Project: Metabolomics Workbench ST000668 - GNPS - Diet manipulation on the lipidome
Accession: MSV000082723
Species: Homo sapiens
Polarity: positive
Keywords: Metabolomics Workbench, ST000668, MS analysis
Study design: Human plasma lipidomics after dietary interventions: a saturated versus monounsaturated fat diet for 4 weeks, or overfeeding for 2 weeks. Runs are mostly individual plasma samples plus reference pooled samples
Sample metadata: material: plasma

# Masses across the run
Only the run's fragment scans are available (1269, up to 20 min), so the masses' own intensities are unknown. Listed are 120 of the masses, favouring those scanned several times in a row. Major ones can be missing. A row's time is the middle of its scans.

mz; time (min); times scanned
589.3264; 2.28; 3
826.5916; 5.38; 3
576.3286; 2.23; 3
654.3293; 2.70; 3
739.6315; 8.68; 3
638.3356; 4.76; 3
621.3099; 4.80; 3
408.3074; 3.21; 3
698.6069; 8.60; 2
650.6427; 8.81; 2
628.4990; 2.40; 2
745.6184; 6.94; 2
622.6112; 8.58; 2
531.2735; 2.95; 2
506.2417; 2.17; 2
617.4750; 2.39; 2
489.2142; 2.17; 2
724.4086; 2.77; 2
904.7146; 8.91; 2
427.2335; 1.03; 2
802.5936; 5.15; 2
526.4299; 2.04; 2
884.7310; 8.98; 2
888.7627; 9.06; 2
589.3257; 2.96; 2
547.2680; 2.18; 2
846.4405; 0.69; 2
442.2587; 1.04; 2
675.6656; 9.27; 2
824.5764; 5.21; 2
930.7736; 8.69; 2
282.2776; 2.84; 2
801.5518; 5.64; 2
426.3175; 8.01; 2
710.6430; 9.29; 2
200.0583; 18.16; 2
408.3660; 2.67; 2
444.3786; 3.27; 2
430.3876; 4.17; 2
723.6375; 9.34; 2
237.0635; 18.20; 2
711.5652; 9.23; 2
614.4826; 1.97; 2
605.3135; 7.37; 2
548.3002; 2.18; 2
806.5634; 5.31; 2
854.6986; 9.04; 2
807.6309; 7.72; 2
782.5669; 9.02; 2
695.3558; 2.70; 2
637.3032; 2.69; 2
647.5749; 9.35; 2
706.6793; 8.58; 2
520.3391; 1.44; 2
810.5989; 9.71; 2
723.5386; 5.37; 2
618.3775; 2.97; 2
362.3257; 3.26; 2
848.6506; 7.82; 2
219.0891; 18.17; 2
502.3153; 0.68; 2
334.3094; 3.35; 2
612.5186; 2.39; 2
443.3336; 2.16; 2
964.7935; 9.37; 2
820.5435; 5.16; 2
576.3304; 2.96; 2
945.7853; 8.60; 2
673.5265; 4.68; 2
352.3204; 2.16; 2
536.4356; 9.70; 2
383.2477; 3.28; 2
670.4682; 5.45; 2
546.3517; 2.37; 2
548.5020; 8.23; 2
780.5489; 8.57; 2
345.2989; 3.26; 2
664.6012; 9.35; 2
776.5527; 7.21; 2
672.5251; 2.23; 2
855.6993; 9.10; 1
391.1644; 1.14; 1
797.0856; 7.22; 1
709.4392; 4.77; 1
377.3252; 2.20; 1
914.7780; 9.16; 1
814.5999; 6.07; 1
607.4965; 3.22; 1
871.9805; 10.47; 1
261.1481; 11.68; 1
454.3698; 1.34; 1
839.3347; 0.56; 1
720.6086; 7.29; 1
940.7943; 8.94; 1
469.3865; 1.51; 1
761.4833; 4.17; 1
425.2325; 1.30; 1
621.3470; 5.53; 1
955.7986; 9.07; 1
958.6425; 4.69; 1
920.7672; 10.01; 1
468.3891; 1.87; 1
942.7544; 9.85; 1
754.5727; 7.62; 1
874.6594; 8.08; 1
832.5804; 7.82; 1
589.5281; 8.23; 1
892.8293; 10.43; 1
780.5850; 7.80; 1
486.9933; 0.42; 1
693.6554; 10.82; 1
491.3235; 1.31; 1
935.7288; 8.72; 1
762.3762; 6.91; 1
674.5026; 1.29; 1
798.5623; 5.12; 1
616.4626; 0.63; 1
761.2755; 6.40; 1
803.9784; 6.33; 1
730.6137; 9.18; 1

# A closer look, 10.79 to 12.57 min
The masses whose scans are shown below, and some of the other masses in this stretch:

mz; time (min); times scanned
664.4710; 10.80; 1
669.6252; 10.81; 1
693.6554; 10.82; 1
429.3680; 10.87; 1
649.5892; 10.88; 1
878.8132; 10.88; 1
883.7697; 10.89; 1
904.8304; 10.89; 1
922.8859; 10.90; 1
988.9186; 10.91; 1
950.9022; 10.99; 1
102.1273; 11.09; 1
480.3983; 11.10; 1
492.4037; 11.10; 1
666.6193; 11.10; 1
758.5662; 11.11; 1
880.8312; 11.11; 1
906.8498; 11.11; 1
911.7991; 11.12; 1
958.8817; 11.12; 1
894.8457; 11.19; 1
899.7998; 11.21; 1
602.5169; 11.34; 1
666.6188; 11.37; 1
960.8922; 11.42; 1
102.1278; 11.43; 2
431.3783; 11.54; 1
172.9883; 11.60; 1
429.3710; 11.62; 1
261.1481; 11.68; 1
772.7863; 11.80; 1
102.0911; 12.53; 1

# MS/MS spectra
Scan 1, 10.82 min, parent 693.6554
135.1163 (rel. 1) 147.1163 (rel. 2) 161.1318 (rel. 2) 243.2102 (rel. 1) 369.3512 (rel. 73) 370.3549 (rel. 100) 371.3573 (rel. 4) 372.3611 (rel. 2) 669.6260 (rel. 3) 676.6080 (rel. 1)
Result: Best ion formula, uncertain: C48H85O2+.

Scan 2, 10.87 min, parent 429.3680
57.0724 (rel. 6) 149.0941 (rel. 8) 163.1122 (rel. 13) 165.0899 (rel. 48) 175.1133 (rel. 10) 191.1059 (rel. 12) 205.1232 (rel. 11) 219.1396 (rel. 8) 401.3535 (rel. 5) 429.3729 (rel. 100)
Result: Low-mass fragments fit 163.1122 C11H15O+. Tentative formulas, best first: C24H49N2O4+ 0.30.

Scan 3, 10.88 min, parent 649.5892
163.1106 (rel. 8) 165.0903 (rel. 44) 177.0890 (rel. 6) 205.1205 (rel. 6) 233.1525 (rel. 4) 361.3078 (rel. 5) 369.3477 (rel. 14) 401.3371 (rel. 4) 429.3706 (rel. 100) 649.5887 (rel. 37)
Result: Assigned ions: 429.3706 C29H49O2+, 165.0903 C10H13O2+, 163.1106 C11H15O+. Tentatively the lipid CE 18:2 (C45H76O2, [M+H]+). (p = 0.56)

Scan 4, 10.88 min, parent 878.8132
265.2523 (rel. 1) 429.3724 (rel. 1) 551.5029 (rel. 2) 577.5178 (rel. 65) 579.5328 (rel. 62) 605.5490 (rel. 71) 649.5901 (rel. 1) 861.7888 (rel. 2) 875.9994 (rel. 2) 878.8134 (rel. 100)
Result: Assigned product ions: 605.5490 C39H73O4+, 579.5328 C37H71O4+, 577.5178 C37H69O4+. triacylglycerol; TG 52:1; C55H104O6; [M+NH4]+. Sum composition; the individual chains are not resolved.

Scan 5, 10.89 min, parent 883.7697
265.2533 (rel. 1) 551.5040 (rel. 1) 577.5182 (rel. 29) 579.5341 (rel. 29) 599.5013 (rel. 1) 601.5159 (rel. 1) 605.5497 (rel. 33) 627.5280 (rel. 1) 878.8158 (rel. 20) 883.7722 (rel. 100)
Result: Comes out with scan 4, and together they fit one molecule, C55H104O6, as [M+NH4]+ there and [M+Na]+ here. So this ion is probably C55H104NaO6+.

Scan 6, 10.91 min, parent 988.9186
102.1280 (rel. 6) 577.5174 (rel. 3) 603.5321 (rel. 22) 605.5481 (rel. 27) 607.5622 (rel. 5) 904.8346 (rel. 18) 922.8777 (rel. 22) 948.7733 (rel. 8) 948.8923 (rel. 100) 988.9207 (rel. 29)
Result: Best ion formula, uncertain: C63H122NO6+. A better scan would help confirm this. (p = 0.69)

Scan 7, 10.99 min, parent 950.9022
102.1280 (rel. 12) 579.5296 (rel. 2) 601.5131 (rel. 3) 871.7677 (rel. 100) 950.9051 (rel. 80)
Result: Best ion formula, uncertain: C60H118NO6+. What was isolated is the M+2 isotope of that ion.

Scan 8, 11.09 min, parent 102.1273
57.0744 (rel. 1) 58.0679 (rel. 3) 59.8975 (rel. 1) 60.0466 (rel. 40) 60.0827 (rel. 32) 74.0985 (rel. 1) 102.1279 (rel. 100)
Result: Best ion formula, uncertain: C6H16N+. Possibly formed in the source.

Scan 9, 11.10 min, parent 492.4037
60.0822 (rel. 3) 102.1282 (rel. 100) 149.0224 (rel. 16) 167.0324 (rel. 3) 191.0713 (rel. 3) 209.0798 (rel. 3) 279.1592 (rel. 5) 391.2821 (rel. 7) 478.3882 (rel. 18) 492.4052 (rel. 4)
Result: Best ion formula, uncertain: C30H54NO4+. The call may need more than this one scan. (p = 0.74)

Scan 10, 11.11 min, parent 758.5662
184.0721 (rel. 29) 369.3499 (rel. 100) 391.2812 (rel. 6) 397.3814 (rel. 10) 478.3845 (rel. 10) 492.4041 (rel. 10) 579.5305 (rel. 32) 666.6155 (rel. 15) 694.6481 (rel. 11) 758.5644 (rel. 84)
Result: Peaks explained: 579.5305 C37H71O4+, 397.3814 C29H49+, 369.3499 C27H45+, 184.0721 C5H15NO4P+. Best ion formula, uncertain: C42H81NO8P+. (p = 0.69)

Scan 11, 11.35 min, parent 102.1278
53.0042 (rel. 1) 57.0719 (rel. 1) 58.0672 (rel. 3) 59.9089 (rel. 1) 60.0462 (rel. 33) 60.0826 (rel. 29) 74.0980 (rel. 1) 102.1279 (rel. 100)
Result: Best ion formula, uncertain: C6H16N+.

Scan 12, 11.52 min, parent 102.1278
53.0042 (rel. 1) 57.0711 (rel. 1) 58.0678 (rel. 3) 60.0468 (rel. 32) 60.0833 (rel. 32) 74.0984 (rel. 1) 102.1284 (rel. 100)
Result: Best ion formula, uncertain: C6H16N+.

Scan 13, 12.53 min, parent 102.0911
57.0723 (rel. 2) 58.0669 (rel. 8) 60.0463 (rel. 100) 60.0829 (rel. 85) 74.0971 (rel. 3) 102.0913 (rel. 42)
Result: Best ion formula, uncertain: C5H12NO+.

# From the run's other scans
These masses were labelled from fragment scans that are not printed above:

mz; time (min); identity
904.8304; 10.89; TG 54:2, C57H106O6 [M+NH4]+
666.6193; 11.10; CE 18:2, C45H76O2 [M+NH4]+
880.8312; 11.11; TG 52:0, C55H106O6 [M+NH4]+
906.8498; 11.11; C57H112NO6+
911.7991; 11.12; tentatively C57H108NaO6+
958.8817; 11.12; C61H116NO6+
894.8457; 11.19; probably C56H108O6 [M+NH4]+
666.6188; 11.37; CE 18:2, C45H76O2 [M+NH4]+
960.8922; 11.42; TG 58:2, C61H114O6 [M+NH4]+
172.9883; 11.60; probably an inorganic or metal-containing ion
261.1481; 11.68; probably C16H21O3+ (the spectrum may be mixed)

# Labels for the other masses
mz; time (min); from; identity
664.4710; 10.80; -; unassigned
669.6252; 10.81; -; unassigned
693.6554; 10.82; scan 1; tentatively C48H85O2+
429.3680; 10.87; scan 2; unassigned
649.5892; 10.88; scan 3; tentatively CE 18:2, C45H76O2 [M+H]+
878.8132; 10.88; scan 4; TG 52:1, C55H104O6 [M+NH4]+
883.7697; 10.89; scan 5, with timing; probably [M+Na]+ of the molecule that gives 878.8132 (TG 52:1)
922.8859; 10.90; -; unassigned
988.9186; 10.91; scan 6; tentatively C63H122NO6+
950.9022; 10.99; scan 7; perhaps an isotope peak of C60H118NO6+
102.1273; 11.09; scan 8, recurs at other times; tentatively C6H16N+ (perhaps background, or a peak's tail)
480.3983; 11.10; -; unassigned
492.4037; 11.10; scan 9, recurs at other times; tentatively C30H54NO4+ (perhaps background, or a peak's tail)
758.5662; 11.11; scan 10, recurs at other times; tentatively C42H81NO8P+ (perhaps background, or a peak's tail)
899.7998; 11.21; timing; probably [M+Na]+ of the molecule that gives 894.8457 (C56H108O6)
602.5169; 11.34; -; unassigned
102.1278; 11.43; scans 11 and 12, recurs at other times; tentatively C6H16N+ (perhaps background, or a peak's tail)
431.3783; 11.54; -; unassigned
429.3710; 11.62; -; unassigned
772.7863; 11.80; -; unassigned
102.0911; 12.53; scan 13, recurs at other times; tentatively C5H12NO+ (perhaps background, or a peak's tail)

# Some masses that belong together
- At 10.88 min, 2 masses probably come from one molecule, TG 52:1 (C55H104O6): 878.8132 [M+NH4]+ and 883.7697 [M+Na]+.
- At 11.19 min, 2 masses probably come from one molecule, C56H108O6: 894.8457 [M+NH4]+ and 899.7998 [M+Na]+.